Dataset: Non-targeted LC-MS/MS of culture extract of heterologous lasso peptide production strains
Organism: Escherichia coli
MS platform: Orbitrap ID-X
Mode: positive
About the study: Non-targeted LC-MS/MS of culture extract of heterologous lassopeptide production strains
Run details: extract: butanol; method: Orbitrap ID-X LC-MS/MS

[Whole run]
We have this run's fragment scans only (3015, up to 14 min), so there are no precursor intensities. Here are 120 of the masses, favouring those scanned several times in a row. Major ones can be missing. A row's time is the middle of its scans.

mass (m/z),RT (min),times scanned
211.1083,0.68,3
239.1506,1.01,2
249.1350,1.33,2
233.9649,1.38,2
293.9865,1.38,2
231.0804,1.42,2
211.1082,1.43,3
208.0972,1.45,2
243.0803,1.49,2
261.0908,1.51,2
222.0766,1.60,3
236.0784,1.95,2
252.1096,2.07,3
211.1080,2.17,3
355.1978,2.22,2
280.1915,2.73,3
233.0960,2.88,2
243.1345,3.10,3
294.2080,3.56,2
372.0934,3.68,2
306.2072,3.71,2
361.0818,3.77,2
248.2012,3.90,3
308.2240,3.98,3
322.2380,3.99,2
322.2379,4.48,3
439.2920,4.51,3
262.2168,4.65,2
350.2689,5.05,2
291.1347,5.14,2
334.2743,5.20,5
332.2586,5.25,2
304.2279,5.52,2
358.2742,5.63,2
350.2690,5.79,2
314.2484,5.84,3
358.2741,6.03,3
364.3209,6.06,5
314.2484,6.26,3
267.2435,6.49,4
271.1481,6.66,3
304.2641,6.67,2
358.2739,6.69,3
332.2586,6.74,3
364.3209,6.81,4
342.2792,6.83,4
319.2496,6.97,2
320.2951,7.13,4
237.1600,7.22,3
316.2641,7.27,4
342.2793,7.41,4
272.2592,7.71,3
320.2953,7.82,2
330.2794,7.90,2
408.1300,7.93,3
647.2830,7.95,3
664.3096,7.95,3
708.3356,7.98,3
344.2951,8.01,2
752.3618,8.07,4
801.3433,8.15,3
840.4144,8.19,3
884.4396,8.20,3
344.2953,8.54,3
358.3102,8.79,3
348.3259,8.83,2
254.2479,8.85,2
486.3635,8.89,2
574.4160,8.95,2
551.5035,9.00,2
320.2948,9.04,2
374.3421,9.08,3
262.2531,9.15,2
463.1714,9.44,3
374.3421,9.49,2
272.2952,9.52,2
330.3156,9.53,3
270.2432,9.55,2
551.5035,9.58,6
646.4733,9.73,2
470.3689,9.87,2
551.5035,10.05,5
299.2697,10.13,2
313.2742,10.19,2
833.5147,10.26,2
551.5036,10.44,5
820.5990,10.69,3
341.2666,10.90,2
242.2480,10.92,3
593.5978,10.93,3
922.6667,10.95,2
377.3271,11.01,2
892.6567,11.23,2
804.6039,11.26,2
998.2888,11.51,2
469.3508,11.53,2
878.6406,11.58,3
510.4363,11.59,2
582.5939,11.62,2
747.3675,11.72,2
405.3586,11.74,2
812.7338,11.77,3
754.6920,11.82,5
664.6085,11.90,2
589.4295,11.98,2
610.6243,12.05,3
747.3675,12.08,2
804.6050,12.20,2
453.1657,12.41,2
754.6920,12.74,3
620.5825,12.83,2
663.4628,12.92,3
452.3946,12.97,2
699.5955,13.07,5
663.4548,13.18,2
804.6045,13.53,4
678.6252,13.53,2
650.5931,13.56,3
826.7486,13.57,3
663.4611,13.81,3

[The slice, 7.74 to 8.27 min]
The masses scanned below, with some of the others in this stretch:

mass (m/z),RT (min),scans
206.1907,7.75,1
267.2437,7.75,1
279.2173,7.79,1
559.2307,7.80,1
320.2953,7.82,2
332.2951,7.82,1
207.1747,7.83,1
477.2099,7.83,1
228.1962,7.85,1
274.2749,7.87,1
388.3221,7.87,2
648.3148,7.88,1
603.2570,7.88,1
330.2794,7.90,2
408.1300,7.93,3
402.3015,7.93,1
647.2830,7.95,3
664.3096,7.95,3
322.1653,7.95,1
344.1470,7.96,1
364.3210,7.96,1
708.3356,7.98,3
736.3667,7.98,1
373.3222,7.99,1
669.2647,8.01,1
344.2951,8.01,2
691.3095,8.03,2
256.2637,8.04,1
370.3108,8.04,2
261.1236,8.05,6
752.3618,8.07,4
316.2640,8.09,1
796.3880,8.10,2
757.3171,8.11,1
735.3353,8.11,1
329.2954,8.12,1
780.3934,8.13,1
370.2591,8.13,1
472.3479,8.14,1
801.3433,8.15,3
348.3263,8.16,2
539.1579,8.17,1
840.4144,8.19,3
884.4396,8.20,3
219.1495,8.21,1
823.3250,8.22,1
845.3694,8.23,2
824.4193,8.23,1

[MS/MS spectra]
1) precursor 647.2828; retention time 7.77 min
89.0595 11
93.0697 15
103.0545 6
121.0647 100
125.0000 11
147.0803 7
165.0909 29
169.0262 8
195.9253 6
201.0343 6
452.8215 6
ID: Ion formula probably C30H48O13P+. (p = 0.50).
Candidates for C30H47O13P [M+H]+, with the chance of each:
- O=P(O)(OCCOCCOCCOCCOCCOc1ccccc1)OCCOCCOCCOCCOc1ccccc1 (in silico) (0.14)
- other (0.86)
Peaks:
- 89.0595: C4H9O2+
- 93.0697: C7H9+
- 103.0545: C8H7+
- 121.0647: C8H9O+
- 125.0000: C2H6O4P+
- 147.0803: C10H11O+
- 165.0909: C10H13O2+
- 169.0262: C4H10O5P+

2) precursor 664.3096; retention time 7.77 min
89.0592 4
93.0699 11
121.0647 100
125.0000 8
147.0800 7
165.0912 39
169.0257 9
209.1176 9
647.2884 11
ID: Likely formula C30H47O13P ([M+NH4]+, ion C30H51NO13P+). (p = 0.87).
Candidates for C30H47O13P [M+NH4]+, with the chance of each:
- O=P(O)(OCCOCCOCCOCCOCCOc1ccccc1)OCCOCCOCCOCCOc1ccccc1 (in silico) (0.16)
- other (0.84)
Peaks:
- 89.0592: C4H9O2+
- 93.0699: C7H9+
- 121.0647: C8H9O+
- 125.0000: C2H6O4P+
- 147.0800: C10H11O+
- 165.0912: C10H13O2+
- 169.0257: C4H10O5P+
- 209.1176: C12H17O3+

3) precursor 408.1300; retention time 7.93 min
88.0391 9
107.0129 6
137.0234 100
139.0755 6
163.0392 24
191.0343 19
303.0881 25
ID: Low-mass fragments fit 139.0755 C8H11O2+, 88.0391 C3H6NO2+. No confident formula. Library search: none.

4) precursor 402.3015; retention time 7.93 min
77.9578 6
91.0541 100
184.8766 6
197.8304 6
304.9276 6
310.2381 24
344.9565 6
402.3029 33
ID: Ion formula probably C25H40NO3+. (p = 0.86).
Peaks:
- 91.0541: C7H7+
- 310.2381: C18H32NO3+ (loss of C7H8)
- 402.3029: C25H40NO3+ precursor

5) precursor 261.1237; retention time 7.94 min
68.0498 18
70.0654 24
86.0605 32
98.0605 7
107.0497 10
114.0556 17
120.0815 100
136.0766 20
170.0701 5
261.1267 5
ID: [M+H]+ of C14H16N2O3: cyclo(tyrosyl-prolyl), O=C1NC(Cc2ccc(O)cc2)C(=O)N2CCCC12, or an isomer much like it. This scan alone may not settle the call. (p = 0.93).
Peaks:
- 68.0498: C4H6N+
- 70.0654: C4H8N+
- 86.0605: C4H8NO+
- 98.0605: C5H8NO+
- 107.0497: C7H7O+
- 114.0556: C5H8NO2+
- 120.0815: C8H10N+

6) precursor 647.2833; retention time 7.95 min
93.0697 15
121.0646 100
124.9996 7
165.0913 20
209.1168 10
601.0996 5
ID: Comes out with scan 2, and together they fit one molecule, C30H47O13P, as [M+NH4]+ there and [M+H]+ here. So this ion is probably C30H48O13P+.
Candidates for C30H47O13P [M+H]+, with the chance of each:
- O=P(O)(OCCOCCOCCOCCOCCOc1ccccc1)OCCOCCOCCOCCOc1ccccc1 (in silico) (0.14)
- other (0.86)
Peaks:
- 93.0697: C7H9+
- 121.0646: C8H9O+
- 124.9996: C2H6O4P+
- 165.0913: C10H13O2+
- 209.1168: C12H17O3+

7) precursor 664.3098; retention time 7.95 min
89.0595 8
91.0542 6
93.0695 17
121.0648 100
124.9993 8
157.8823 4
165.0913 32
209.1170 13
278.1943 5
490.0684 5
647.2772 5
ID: Likely formula C30H47O13P ([M+NH4]+, ion C30H51NO13P+). (p = 0.86).
Candidates for C30H47O13P [M+NH4]+, with the chance of each:
- O=P(O)(OCCOCCOCCOCCOCCOc1ccccc1)OCCOCCOCCOCCOc1ccccc1 (in silico) (0.16)
- other (0.84)
Peaks:
- 89.0595: C4H9O2+
- 91.0542: C7H7+
- 93.0695: C7H9+
- 121.0648: C8H9O+
- 124.9993: C2H6O4P+
- 165.0913: C10H13O2+
- 209.1170: C12H17O3+

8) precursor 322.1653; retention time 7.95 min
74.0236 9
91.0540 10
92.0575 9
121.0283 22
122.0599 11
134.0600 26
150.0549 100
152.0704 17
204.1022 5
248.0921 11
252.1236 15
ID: Likely formula C17H23NO5 ([M+H]+, ion C17H24NO5+). (p = 0.84).
Peaks:
- 74.0236: C2H4NO2+
- 91.0540: C7H7+
- 121.0283: C7H5O2+
- 122.0599: C7H8NO+
- 134.0600: C8H8NO+
- 150.0549: C8H8NO2+
- 152.0704: C8H10NO2+
- 204.1022: C12H14NO2+
- 248.0921: C13H14NO4+ (loss of C4H10O)
- 252.1236: C13H18NO4+ (loss of C4H6O)

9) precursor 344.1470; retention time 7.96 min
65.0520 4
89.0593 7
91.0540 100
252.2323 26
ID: Appears at about the same time as scan 8, and the two masses fit one molecule, C17H23NO5, as [M+H]+ there and [M+Na]+ here. The ion is then C17H23NNaO5+.
Peaks:
- 91.0540: C7H7+

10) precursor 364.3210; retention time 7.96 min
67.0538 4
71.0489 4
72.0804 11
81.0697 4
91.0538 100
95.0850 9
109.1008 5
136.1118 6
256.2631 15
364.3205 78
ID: Likely formula C23H42NO2 ([M]+, ion C23H42NO2+). (p = 0.80).
Peaks:
- 67.0538: C5H7+
- 71.0489: C4H7O+
- 72.0804: C4H10N+
- 81.0697: C6H9+
- 91.0538: C7H7+
- 95.0850: C7H11+
- 109.1008: C8H13+
- 136.1118: C9H14N+
- 256.2631: C16H34NO+
- 364.3205: C23H42NO2+ precursor

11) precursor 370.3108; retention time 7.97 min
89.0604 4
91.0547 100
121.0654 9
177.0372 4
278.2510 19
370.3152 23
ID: Ion formula probably C25H40NO+. (p = 0.69).
Candidates for C25H40NO [M]+, with the chance of each:
- C[N+](C)(CCCCCCCCCCCCc1ccco1)Cc1ccccc1 (in silico) (0.10)
- other (0.90)
Peaks:
- 91.0547: C7H7+
- 121.0654: C8H9O+

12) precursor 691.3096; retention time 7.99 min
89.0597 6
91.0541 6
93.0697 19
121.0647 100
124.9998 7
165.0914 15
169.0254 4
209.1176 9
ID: Low-mass fragments fit 165.0914 C10H13O2+, 121.0647 C8H9O+, 93.0697 C7H9+, 91.0541 C7H7+, 89.0597 C4H9O2+. Formula candidates: C32H52O14P+, score 0.30. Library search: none.

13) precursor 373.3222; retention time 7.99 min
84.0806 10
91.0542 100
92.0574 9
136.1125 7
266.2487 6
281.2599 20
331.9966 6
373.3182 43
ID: Ion formula probably C24H41N2O+. Another ion of the same compound would help confirm this. (p = 0.89).
Peaks:
- 84.0806: C5H10N+
- 91.0542: C7H7+
- 136.1125: C9H14N+
- 373.3182: C24H41N2O+ precursor

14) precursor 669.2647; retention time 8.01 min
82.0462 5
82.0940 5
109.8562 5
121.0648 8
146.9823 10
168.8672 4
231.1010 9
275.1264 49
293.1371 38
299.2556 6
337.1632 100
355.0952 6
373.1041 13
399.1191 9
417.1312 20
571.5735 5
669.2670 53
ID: This mass peaks at the same time as that of scan 2, and together they fit one molecule, C30H47O13P, as [M+NH4]+ there and [M+Na]+ here. The ion is then C30H47NaO13P+.
Peaks:
- 121.0648: C8H9O+
- 146.9823: C2H5NaO4P+
- 231.1010: C14H15O3+
- 275.1264: C16H19O4+
- 293.1371: C16H21O5+
- 337.1632: C18H25O6+
- 355.0952: C23H15O4+
- 373.1041: C16H22O8P+
- 399.1191: C18H24O8P+
- 417.1312: C18H26O9P+
- 669.2670: C30H47NaO13P+ precursor

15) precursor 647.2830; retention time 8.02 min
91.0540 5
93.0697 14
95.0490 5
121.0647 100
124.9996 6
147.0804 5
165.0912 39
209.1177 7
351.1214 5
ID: This mass peaks at the same time as that of scan 2, and together they fit one molecule, C30H47O13P, as [M+NH4]+ there and [M+H]+ here. That would make the ion C30H48O13P+.
Candidates for C30H47O13P [M+H]+, with the chance of each:
- O=P(O)(OCCOCCOCCOCCOCCOc1ccccc1)OCCOCCOCCOCCOc1ccccc1 (in silico) (0.14)
- other (0.86)
Peaks:
- 91.0540: C7H7+
- 93.0697: C7H9+
- 95.0490: C6H7O+
- 121.0647: C8H9O+
- 124.9996: C2H6O4P+
- 147.0804: C10H11O+
- 165.0912: C10H13O2+
- 209.1177: C12H17O3+
- 351.1214: C21H19O5+

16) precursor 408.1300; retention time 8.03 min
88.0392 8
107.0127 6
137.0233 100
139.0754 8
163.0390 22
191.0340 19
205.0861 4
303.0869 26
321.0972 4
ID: Formula candidates: C19H22NO9+, score 0.80; C20H26NO4S2+, score 0.14. If C19H22NO9+: fragments: 321.0972 C16H17O7+, 303.0869 C16H15O6+, 205.0861 C12H13O3+, 191.0340 C10H7O4+, 163.0390 C9H7O3+, 139.0754 C8H11O2+, 137.0233 C7H5O3+. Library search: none.

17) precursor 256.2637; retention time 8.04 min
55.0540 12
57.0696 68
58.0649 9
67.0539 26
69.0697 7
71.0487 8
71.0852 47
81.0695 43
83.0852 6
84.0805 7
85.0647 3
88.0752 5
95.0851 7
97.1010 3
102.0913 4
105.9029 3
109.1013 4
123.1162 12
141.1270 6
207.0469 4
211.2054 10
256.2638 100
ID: Likely formula C16H33NO ([M+H]+, ion C16H34NO+). (p = 0.98).
Peaks:
- 55.0540: C4H7+
- 57.0696: C4H9+
- 58.0649: C3H8N+
- 67.0539: C5H7+
- 69.0697: C5H9+
- 71.0487: C4H7O+
- 71.0852: C5H11+
- 81.0695: C6H9+
- 83.0852: C6H11+
- 84.0805: C5H10N+
- 85.0647: C5H9O+
- 88.0752: C4H10NO+
- 95.0851: C7H11+
- 97.1010: C7H13+
- 102.0913: C5H12NO+
- 109.1013: C8H13+
- 123.1162: C9H15+
- 141.1270: C9H17O+
- 211.2054: C14H27O+ (loss of C2H7N)
- 256.2638: C16H34NO+ precursor

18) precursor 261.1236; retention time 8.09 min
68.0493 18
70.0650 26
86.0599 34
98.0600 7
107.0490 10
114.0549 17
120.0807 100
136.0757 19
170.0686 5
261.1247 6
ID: Likely formula C14H16N2O3 ([M+H]+, ion C14H17N2O3+). (p = 0.94).
Peaks:
- 68.0493: C4H6N+
- 70.0650: C4H8N+
- 86.0599: C4H8NO+
- 98.0600: C5H8NO+
- 107.0490: C7H7O+
- 114.0549: C5H8NO2+
- 120.0807: C8H10N+
- 136.0757: C8H10NO+
- 261.1247: C14H17N2O3+ precursor

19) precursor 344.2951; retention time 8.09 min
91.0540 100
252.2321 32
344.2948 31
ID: The ion is C23H38NO+. (p = 1.00).
Peaks:
- 91.0540: C7H7+
- 252.2321: C16H30NO+ (loss of C7H8)
- 344.2948: C23H38NO+ precursor

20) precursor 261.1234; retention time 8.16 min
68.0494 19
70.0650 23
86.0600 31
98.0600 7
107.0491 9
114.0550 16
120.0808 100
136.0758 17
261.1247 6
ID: Likely formula C14H16N2O3 ([M+H]+, ion C14H17N2O3+). (p = 0.94). Likely class: Carboxylic acids and derivatives.
Peaks:
- 68.0494: C4H6N+
- 70.0650: C4H8N+
- 86.0600: C4H8NO+
- 98.0600: C5H8NO+
- 107.0491: C7H7O+
- 114.0550: C5H8NO2+
- 120.0808: C8H10N+
- 136.0758: C8H10NO+
- 261.1247: C14H17N2O3+ precursor

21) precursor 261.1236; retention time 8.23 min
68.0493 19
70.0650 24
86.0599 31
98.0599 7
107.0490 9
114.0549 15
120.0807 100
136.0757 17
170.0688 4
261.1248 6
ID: Likely formula C14H16N2O3 ([M+H]+, ion C14H17N2O3+). (p = 0.94). Likely class: Carboxylic acids and derivatives.
Peaks:
- 68.0493: C4H6N+
- 70.0650: C4H8N+
- 86.0599: C4H8NO+
- 98.0599: C5H8NO+
- 107.0490: C7H7O+
- 114.0549: C5H8NO2+
- 120.0807: C8H10N+
- 136.0757: C8H10NO+
- 261.1248: C14H17N2O3+ precursor

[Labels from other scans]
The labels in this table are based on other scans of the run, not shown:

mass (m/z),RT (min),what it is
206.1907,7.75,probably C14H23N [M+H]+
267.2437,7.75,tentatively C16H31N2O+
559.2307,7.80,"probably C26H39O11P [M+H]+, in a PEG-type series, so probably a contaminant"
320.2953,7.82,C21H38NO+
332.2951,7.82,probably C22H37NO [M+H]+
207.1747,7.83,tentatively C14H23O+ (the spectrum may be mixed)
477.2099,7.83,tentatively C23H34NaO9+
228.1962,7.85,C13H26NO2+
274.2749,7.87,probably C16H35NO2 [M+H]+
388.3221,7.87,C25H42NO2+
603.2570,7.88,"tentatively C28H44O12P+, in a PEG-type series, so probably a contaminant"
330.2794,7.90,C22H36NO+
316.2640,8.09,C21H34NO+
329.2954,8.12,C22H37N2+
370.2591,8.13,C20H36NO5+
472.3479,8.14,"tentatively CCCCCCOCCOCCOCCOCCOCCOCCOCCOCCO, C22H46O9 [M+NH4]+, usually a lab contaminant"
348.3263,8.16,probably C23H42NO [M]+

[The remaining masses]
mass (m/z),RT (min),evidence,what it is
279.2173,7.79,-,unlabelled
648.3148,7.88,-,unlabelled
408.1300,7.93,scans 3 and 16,unlabelled
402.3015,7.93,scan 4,tentatively C25H40NO3+
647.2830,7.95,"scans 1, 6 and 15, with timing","probably [M+H]+ of the molecule that gives 664.3096 (C30H47O13P), in a PEG-type series, so probably a contaminant"
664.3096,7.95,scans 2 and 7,"probably C30H47O13P [M+NH4]+, in a PEG-type series, so probably a contaminant"
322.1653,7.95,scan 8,probably C17H23NO5 [M+H]+
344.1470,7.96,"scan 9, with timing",probably [M+Na]+ of the molecule that gives 322.1653 (C17H23NO5)
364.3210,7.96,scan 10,probably C23H42NO2 [M]+
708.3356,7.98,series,"likely a PEG-type polymer or detergent, in a series 44.026 Da apart in neutral mass"
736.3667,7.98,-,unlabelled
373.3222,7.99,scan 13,tentatively C24H41N2O+
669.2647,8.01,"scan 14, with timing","probably [M+Na]+ of the molecule that gives 664.3096 (C30H47O13P), in a PEG-type series, so probably a contaminant"
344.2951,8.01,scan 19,C23H38NO+
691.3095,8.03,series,"likely a PEG-type polymer or detergent, in a series 44.026 Da apart in neutral mass"
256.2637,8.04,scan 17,probably C16H33NO [M+H]+
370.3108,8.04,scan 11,tentatively C25H40NO+
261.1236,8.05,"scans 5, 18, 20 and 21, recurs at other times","likely cyclo(tyrosyl-prolyl) or an isomer, C14H16N2O3 [M+H]+ (perhaps background, or a peak's tail)"
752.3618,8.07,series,"likely a PEG-type polymer or detergent, in a series 44.026 Da apart in neutral mass"
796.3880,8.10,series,"likely a PEG-type polymer or detergent, in a series 44.026 Da apart in neutral mass"
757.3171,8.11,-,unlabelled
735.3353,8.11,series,"likely a PEG-type polymer or detergent, in a series 44.026 Da apart in neutral mass"
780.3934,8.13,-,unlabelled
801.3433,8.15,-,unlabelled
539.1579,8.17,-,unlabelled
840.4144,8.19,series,"likely a PEG-type polymer or detergent, in a series 44.026 Da apart in neutral mass"
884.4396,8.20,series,"likely a PEG-type polymer or detergent, in a series 44.026 Da apart in neutral mass"
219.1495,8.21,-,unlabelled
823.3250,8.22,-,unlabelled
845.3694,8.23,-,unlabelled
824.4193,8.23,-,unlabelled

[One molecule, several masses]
- At 7.95 min, 3 masses probably come from one molecule, C30H47O13P, in a PEG-type series, so probably a contaminant: 664.3096 [M+NH4]+, 647.2830 [M+H]+ and 669.2647 [M+Na]+.
- At 7.95 min, 2 masses probably come from one molecule, C17H23NO5: 322.1653 [M+H]+ and 344.1470 [M+Na]+.